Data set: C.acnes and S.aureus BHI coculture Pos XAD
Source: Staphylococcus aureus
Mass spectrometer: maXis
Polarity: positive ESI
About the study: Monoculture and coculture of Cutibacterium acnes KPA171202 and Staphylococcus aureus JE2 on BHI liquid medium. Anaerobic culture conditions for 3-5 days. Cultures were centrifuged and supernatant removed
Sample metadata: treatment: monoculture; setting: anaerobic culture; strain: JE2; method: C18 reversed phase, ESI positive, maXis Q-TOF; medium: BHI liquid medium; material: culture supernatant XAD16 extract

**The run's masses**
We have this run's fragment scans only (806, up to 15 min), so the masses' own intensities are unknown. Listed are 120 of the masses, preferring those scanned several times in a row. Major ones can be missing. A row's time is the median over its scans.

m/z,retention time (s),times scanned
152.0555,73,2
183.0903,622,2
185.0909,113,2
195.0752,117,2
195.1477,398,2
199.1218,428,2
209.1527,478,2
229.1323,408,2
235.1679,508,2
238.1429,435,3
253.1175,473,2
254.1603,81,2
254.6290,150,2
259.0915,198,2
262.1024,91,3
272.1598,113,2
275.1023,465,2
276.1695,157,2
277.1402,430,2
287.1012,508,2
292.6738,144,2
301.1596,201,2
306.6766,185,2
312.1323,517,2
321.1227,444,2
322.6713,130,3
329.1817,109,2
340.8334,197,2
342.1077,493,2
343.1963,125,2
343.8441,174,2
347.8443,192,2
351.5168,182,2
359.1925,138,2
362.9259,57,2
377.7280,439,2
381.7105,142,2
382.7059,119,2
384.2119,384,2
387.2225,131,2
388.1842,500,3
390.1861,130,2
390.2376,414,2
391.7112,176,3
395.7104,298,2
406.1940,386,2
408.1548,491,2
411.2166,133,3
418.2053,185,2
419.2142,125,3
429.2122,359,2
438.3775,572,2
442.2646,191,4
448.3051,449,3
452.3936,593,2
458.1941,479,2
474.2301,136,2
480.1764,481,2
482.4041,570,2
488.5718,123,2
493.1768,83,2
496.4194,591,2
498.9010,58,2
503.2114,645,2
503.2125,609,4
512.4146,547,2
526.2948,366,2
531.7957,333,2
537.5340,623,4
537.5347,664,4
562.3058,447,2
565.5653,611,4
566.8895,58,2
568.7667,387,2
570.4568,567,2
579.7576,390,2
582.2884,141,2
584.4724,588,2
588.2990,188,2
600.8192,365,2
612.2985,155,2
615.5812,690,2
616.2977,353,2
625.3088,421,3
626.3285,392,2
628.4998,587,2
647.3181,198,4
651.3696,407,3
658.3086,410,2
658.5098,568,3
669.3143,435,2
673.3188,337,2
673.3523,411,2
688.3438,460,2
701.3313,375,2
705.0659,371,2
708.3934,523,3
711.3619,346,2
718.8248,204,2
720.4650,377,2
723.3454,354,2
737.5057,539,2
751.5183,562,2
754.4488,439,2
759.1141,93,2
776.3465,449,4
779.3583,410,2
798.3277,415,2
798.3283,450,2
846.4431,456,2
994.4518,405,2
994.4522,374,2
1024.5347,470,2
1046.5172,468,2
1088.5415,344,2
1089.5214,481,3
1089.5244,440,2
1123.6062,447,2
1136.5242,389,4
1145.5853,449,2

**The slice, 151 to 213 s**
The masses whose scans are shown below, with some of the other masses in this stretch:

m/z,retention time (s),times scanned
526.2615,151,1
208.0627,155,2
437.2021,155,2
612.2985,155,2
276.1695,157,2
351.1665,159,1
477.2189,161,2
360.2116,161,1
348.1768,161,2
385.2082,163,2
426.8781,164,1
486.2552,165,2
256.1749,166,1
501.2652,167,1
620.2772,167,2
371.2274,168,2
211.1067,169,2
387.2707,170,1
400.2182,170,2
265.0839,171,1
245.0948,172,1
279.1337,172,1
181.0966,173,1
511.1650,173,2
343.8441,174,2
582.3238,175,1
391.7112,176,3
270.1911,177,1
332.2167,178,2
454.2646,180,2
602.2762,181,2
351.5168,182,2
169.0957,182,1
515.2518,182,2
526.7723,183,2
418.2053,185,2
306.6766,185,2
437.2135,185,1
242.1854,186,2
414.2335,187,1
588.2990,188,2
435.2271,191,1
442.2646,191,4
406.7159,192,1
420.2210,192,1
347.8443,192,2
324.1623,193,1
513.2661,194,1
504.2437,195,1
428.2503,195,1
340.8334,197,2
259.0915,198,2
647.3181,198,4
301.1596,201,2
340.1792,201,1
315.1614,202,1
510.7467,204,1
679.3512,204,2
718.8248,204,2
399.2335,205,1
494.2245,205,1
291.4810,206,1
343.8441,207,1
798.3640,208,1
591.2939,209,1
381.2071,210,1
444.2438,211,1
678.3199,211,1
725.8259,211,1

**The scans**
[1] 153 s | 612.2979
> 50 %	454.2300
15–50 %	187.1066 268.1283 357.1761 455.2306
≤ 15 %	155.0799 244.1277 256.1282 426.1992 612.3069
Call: Tentative composition C26H42N7O10+.
Assigned peaks: m/z 155.0799 C7H11N2O2+ | m/z 187.1066 C8H15N2O3+ | m/z 426.1992 C23H28N3O5+

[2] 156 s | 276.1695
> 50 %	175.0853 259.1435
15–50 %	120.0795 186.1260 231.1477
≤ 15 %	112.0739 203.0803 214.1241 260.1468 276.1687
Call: Composition C15H22N3O2+; not identified further.
Structure candidates for C15H21N3O2 [M+H]+, most likely first: 3-(4-aminobutyl)-6-benzylpiperazine-2,5-dione, NCCCCC1NC(=O)C(Cc2ccccc2)NC1=O 0.18 | CC(C)(N)CC1NC(=O)C(Cc2ccccc2)NC1=O (in silico) 0.03 | not listed 0.79
Assigned peaks: m/z 112.0739 C6H10NO+ | m/z 120.0795 C8H10N+ | m/z 175.0853 C10H11N2O+ | m/z 186.1260 C13H16N+ loss of C2H6N2O2 | m/z 203.0803 C11H11N2O2+ loss of C4H11N | m/z 231.1477 C14H19N2O+ loss of CH3NO | m/z 276.1687 C15H22N3O2+ (precursor)

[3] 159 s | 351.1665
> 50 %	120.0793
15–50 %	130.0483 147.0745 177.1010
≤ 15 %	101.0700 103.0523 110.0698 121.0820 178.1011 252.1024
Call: [M+H]+ of C16H22N4O5; a weak lead is Gly-Phe-Gln, NCC(=O)NC(Cc1ccccc1)C(=O)NC(CCC(N)=O)C(=O)O or something close to it.
Assigned peaks: m/z 101.0700 C4H9N2O+ | m/z 110.0698 C5H8N3+ | m/z 120.0793 C8H10N+ | m/z 130.0483 C5H8NO3+ | m/z 147.0745 C5H11N2O3+ | m/z 177.1010 C10H13N2O+

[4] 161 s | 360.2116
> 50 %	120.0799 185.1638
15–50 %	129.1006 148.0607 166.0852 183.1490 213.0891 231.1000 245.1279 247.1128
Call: Likely formula C16H29N3O6 ([M+H]+, ion C16H30N3O6+). This scan alone may not settle the call.
Assigned peaks: m/z 120.0799 C8H10N+ | m/z 129.1006 C6H13N2O+ | m/z 166.0852 C9H12NO2+ | m/z 185.1638 C10H21N2O+ | m/z 213.0891 C14H13O2+ | m/z 231.1000 C14H15O3+

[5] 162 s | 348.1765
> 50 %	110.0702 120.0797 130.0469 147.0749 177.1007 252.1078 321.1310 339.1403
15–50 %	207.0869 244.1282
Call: Low-mass fragments fit 147.0749 C5H11N2O3+, 120.0797 C8H10N+. Possible markers: 120.0797 (phenylalanine immonium). Formula: undetermined. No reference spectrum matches.

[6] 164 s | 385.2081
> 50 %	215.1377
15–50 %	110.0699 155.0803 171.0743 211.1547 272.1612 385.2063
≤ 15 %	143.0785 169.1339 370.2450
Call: Low-mass fragments fit 171.0743 C7H11N2O3+, 110.0699 C5H8N3+. Possible markers: 110.0699 (histidine immonium). Formula: undetermined. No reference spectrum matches.

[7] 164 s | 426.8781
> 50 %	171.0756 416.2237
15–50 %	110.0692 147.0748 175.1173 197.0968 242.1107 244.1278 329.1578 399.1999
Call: Low-mass fragments fit 147.0748 C5H11N2O3+. Formula: undetermined. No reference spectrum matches.

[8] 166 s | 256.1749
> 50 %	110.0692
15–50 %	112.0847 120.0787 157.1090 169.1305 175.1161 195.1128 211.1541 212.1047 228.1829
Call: Formula: undetermined. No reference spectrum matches.

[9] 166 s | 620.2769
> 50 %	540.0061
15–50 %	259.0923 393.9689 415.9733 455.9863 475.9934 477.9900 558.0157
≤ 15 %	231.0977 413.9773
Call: Likely formula C25H41N5O13 ([M+H]+, ion C25H42N5O13+). Much of the strong signal is not assigned to this ion.

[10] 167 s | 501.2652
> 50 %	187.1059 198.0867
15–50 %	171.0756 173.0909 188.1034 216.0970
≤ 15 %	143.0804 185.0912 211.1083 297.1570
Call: Tentative composition C21H37N6O8+.
Assigned peaks: m/z 143.0804 C6H11N2O2+ | m/z 171.0756 C7H11N2O3+ | m/z 173.0909 C7H13N2O3+ | m/z 185.0912 C8H13N2O3+ | m/z 187.1059 C8H15N2O3+ | m/z 211.1083 C13H13N3+• | m/z 297.1570 C18H21N2O2+

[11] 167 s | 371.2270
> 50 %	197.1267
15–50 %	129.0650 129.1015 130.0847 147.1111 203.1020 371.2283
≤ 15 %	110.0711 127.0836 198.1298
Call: Likely formula C17H30N4O5 ([M+H]+, ion C17H31N4O5+).
Structure candidates for C17H30N4O5 [M+H]+, most likely first: Pyroglutamylisoleucyllysine, CCC(C)C(NC(=O)C1CCC(=O)N1)C(=O)NC(CCCCN)C(=O)O 0.11 | PyroGlu-Leu-Lys, CC(C)CC(NC(=O)C1CCC(=O)N1)C(=O)NC(CCCCN)C(=O)O 0.11 | not listed 0.78
Assigned peaks: m/z 110.0711 C5H8N3+ | m/z 129.0650 C5H9N2O2+ | m/z 129.1015 C6H13N2O+ | m/z 130.0847 C6H12NO2+ | m/z 147.1111 C6H15N2O2+ | m/z 197.1267 C10H17N2O2+ | m/z 203.1020 C8H15N2O4+ | m/z 371.2283 C17H31N4O5+ (precursor)

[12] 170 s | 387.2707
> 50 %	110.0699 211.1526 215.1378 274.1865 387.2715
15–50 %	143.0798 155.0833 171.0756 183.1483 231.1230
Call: Low-mass fragments fit 143.0798 C6H11N2O2+, 110.0699 C5H8N3+. Possible markers: 110.0699 (histidine immonium). Tentative formulas, best first: C17H35N6O4+ 0.33. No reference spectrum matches.

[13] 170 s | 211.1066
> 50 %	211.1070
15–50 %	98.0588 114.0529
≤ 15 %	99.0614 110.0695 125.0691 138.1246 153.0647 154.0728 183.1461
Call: Tentative composition C10H15N2O3+. This scan alone may not settle the call.

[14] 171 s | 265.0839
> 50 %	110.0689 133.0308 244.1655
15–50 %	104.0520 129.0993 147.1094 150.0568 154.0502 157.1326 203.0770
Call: Low-mass fragments fit 157.1326 C8H17N2O+. Formula: undetermined. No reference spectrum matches.

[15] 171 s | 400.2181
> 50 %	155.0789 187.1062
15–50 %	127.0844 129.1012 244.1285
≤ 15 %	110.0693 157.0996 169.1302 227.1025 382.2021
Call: Likely formula C17H29N5O6 ([M+H]+, ion C17H30N5O6+).
Assigned peaks: m/z 110.0693 C5H8N3+ | m/z 129.1012 C6H13N2O+ | m/z 155.0789 C5H9N5O+• | m/z 157.0996 C12H13+ | m/z 187.1062 C8H15N2O3+

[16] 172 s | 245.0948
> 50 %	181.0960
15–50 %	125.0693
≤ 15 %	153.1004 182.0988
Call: [M+H]+ of C10H16N2O3S; a weak lead is Cyclo(L-Pro-OMet), C[S+]([O-])CCC1NC(=O)C2CCCN2C1=O or something close to it.
Assigned peaks: m/z 125.0693 C6H9N2O+ | m/z 153.1004 C8H13N2O+ loss of C2H4O2S | m/z 181.0960 C9H13N2O2+ loss of CH4OS

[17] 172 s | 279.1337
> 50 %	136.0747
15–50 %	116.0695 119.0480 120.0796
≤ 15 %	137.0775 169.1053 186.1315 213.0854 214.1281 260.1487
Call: [M+H]+ of C14H18N2O4; a weak lead is tyrosyl-proline, NC(Cc1ccc(O)cc1)C(=O)N1CCCC1C(=O)O or something close to it. Likely class: Carboxylic acids and derivatives.
Assigned peaks: m/z 116.0695 C5H10NO2+ | m/z 119.0480 C8H7O+ | m/z 120.0796 C8H10N+ | m/z 136.0747 C8H10NO+ | m/z 213.0854 C9H13N2O4+ loss of C5H6

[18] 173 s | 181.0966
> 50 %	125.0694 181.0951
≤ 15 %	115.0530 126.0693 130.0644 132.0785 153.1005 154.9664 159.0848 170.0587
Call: Composition C9H13N2O2+; not identified further. This scan alone may not settle the call.
Assigned peaks: m/z 125.0694 C6H9N2O+ loss of C3H4O | m/z 153.1005 C8H13N2O+ loss of CO | m/z 181.0951 C9H13N2O2+ (precursor)

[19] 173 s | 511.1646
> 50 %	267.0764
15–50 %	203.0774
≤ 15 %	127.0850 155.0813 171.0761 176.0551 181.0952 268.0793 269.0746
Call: Elutes with scan 16, and the two masses fit one molecule, C10H16N2O3S, as [M+H]+ there and [2M+Na]+ here. The ion is then C20H32N4NaO6S2+.
Assigned peaks: m/z 203.0774 C9H12N2NaO2+

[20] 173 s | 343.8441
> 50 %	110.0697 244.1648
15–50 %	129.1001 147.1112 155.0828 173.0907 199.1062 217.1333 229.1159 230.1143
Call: Low-mass fragments fit 110.0697 C5H8N3+. Possible markers: 110.0697 (histidine immonium). Formula: undetermined. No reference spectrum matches.

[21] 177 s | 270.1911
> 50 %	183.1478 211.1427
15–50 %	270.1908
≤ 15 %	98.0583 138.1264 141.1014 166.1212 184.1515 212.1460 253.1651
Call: [M+H]+ of C12H23N5O2; a weak lead is cyclo(L-Leu-Arg), CC(C)CC1NC(=O)C(CCCNC(=N)N)NC1=O or something close to it.
Structure candidates for C12H23N5O2 [M+H]+, most likely first: cyclo(L-Leu-Arg), CC(C)CC1NC(=O)C(CCCNC(=N)N)NC1=O 0.36 | CCC(C)C1NC(=O)C(CCCNC(=N)N)NC1=O (in silico) 0.08 | not listed 0.56
Assigned peaks: m/z 98.0583 C5H8NO+ | m/z 138.1264 C9H16N+ | m/z 141.1014 C7H13N2O+ | m/z 166.1212 C10H16NO+ | m/z 183.1478 C10H19N2O+ loss of C2H5N3O | m/z 211.1427 C11H19N2O2+ loss of CH5N3 | m/z 253.1651 C12H21N4O2+ loss of NH3 | m/z 270.1908 C12H24N5O2+ (precursor)

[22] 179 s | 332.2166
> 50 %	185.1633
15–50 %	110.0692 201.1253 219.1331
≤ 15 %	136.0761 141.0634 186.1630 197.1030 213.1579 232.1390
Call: Likely formula C15H29N3O5 ([M+H]+, ion C15H30N3O5+). This scan alone may not settle the call.
Structure candidates for C15H29N3O5 [M+H]+, most likely first: Leu-Val-Thr, CC(C)CC(N)C(=O)NC(C(=O)NC(C(=O)O)C(C)O)C(C)C 0.11 | Ile-Val-Thr, CCC(C)C(N)C(=O)NC(C(=O)NC(C(=O)O)C(C)O)C(C)C 0.04 | not listed 0.85
Assigned peaks: m/z 185.1633 C10H21N2O+ | m/z 197.1030 C10H15NO3+• | m/z 201.1253 C14H17O+ | m/z 213.1579 C11H21N2O2+ | m/z 219.1331 C9H19N2O4+

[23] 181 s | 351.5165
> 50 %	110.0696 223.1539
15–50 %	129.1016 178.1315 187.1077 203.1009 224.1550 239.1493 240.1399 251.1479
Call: Low-mass fragments fit 129.1016 C6H13N2O+, 110.0696 C5H8N3+. Possible markers: 110.0696 (histidine immonium). Formula: undetermined. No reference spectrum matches.

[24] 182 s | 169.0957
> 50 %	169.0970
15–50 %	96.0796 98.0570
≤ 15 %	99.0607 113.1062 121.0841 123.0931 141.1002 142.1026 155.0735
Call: Composition C8H13N2O2+; not identified further. This scan alone may not settle the call.

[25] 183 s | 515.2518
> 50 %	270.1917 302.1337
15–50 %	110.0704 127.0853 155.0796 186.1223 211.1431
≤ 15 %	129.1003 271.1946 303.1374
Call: Formula: undetermined. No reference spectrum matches.

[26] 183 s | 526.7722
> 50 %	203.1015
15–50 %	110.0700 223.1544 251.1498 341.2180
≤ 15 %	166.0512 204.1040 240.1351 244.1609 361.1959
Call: Low-mass fragments fit 110.0700 C5H8N3+. Possible markers: 110.0700 (histidine immonium). Formula: undetermined. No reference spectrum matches.

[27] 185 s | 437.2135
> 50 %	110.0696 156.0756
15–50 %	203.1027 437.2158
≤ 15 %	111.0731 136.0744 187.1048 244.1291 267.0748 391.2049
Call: Tentative composition C19H29N6O6+. This scan alone may not settle the call.
Assigned peaks: m/z 110.0696 C5H8N3+ | m/z 136.0744 C8H10NO+ | m/z 156.0756 C6H10N3O2+ | m/z 203.1027 C9H11N6+ | m/z 391.2049 C18H27N6O4+ loss of CH2O2

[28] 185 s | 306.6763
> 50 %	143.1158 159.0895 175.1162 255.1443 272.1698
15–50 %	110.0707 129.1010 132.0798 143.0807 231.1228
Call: Formula: undetermined. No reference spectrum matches.

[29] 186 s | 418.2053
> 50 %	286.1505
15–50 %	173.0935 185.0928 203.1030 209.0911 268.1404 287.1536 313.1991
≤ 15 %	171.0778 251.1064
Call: Formula: undetermined. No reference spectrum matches.

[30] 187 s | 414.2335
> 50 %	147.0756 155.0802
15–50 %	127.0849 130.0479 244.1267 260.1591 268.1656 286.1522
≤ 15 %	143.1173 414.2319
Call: [M+H]+ of C18H31N5O6; a weak lead is CC(C)CC(NC(=O)CNC(=O)C1CCCN1)C(=O)NC(CCC(N)=O)C(=O)O or something close to it. Likely class: Polypeptides.
Structure candidates for C18H31N5O6 [M+H]+, most likely first: CC(C)CC(NC(=O)CNC(=O)C1CCCN1)C(=O)NC(CCC(N)=O)C(=O)O 0.19 | CCC(C)C(NC(=O)CNC(=O)C1CCCN1)C(=O)NC(CCC(N)=O)C(=O)O (in silico) 0.05 | not listed 0.76
Assigned peaks: m/z 127.0849 C6H11N2O+ | m/z 130.0479 C5H8NO3+ | m/z 143.1173 C7H15N2O+ | m/z 147.0756 C5H11N2O3+ | m/z 155.0802 C7H11N2O2+ | m/z 244.1267 C10H18N3O4+ | m/z 260.1591 C11H22N3O4+ | m/z 286.1522 C16H20N3O2+ | m/z 414.2319 C18H32N5O6+ (precursor)

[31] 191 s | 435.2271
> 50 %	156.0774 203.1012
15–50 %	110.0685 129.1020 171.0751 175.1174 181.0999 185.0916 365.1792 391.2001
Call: Low-mass fragments fit 129.1020 C6H13N2O+. Formula: undetermined. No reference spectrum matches.

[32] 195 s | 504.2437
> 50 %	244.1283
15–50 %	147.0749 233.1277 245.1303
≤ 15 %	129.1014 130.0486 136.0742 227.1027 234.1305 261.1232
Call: Composition C24H34N5O7+; not identified further. Likely class: Polypeptides.
Assigned peaks: m/z 129.1014 C6H13N2O+ | m/z 130.0486 C5H8NO3+ | m/z 136.0742 C8H10NO+ | m/z 147.0749 C5H11N2O3+ | m/z 227.1027 C13H13N3O+• | m/z 233.1277 C13H17N2O2+

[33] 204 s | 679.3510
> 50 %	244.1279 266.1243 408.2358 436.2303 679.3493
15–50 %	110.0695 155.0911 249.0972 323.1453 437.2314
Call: Likely formula C29H46N10O9 ([M+H]+, ion C29H47N10O9+). Likely class: Polypeptides.
Structure candidates for C29H46N10O9 [M+H]+, most likely first: CC(C)CC(NC(=O)CNC(=O)C(CCC(N)=O)NC(=O)C(N)Cc1cnc[nH]1)C(=O)N1CCCC1C(=O)NC(CCC(N)=O)C(=O)O 0.46 | CCC(C)C(NC(=O)CNC(=O)C(CCC(N)=O)NC(=O)C(N)Cc1cnc[nH]1)C(=O)N1CCCC1C(=O)NC(CCC(N)=O)C(=O)O (in silico) 0.05 | not listed 0.49
Assigned peaks: m/z 110.0695 C5H8N3+ | m/z 155.0911 C6H11N4O+

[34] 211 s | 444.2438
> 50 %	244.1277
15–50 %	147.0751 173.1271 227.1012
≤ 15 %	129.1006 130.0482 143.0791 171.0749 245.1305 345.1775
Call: Likely formula C19H33N5O7 ([M+H]+, ion C19H34N5O7+).
Structure candidates for C19H33N5O7 [M+H]+, most likely first: CCC(C)C(NC(=O)C(N)CO)C(=O)N1CCCC1C(=O)NC(CCC(N)=O)C(=O)O (in silico) 0.13 | CC(C)CC(NC(=O)C(N)CO)C(=O)N1CCCC1C(=O)NC(CCC(N)=O)C(=O)O (in silico) 0.06 | not listed 0.81
Assigned peaks: m/z 129.1006 C6H13N2O+ | m/z 130.0482 C5H8NO3+ | m/z 147.0751 C5H11N2O3+ | m/z 171.0749 C7H11N2O3+ | m/z 173.1271 C8H17N2O2+ | m/z 227.1012 C10H15N2O4+ | m/z 244.1277 C10H18N3O4+

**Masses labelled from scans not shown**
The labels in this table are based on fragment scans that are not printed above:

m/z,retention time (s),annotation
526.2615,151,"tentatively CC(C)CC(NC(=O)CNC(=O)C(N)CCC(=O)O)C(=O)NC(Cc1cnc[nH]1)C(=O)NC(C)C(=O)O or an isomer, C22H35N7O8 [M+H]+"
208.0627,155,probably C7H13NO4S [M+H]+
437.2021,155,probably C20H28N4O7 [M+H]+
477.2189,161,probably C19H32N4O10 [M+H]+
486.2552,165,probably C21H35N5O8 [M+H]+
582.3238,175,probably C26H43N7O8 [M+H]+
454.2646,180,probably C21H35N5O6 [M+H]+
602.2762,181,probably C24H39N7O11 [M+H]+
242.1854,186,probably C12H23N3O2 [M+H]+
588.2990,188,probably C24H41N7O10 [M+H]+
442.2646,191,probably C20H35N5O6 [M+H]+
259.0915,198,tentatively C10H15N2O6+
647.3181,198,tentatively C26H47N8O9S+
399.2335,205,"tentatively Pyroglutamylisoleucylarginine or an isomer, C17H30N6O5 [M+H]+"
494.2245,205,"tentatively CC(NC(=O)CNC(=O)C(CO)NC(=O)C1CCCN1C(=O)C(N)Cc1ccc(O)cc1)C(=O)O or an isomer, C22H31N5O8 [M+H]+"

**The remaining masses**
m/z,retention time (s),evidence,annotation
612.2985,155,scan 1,tentatively C26H42N7O10+
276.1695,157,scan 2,C15H22N3O2+
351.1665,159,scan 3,"tentatively Gly-Phe-Gln or an isomer, C16H22N4O5 [M+H]+"
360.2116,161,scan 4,probably C16H29N3O6 [M+H]+
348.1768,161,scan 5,not assigned
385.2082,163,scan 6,not assigned
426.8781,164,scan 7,not assigned
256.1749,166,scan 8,not assigned
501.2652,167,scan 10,tentatively C21H37N6O8+
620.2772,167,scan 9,probably C25H41N5O13 [M+H]+ (the spectrum may be mixed)
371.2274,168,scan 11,probably C17H30N4O5 [M+H]+
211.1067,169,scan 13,tentatively C10H15N2O3+
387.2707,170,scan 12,not assigned
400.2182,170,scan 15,probably C17H29N5O6 [M+H]+
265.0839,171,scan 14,not assigned
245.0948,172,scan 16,"tentatively Cyclo(L-Pro-OMet) or an isomer, C10H16N2O3S [M+H]+"
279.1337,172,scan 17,"tentatively tyrosyl-proline or an isomer, C14H18N2O4 [M+H]+"
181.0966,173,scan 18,probably C9H13N2O2+
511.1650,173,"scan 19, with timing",probably [2M+Na]+ of the molecule that gives 245.0948 (tentatively Cyclo(L-Pro-OMet) or an isomer)
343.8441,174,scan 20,not assigned
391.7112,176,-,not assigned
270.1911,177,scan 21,"tentatively cyclo(L-Leu-Arg) or an isomer, C12H23N5O2 [M+H]+"
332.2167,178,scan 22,probably C15H29N3O5 [M+H]+
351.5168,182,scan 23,not assigned
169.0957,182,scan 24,probably C8H13N2O2+
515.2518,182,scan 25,not assigned
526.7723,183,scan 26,not assigned
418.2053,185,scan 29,not assigned
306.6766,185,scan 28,not assigned
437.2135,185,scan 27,tentatively C19H29N6O6+
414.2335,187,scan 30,"tentatively CC(C)CC(NC(=O)CNC(=O)C1CCCN1)C(=O)NC(CCC(N)=O)C(=O)O or an isomer, C18H31N5O6 [M+H]+"
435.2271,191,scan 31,not assigned
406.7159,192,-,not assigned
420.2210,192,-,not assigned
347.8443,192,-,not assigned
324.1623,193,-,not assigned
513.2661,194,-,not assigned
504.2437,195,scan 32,C24H34N5O7+
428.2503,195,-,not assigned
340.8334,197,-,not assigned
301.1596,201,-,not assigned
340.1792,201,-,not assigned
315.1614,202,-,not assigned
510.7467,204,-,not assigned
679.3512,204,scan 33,probably C29H46N10O9 [M+H]+
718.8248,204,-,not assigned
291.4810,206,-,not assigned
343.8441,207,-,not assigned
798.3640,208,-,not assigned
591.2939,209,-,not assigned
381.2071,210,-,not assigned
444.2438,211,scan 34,probably C19H33N5O7 [M+H]+
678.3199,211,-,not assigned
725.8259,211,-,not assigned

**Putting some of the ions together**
- At 172 s, 2 masses probably come from one molecule, tentatively Cyclo(L-Pro-OMet) or an isomer (C10H16N2O3S): 245.0948 [M+H]+ and 511.1650 [2M+Na]+.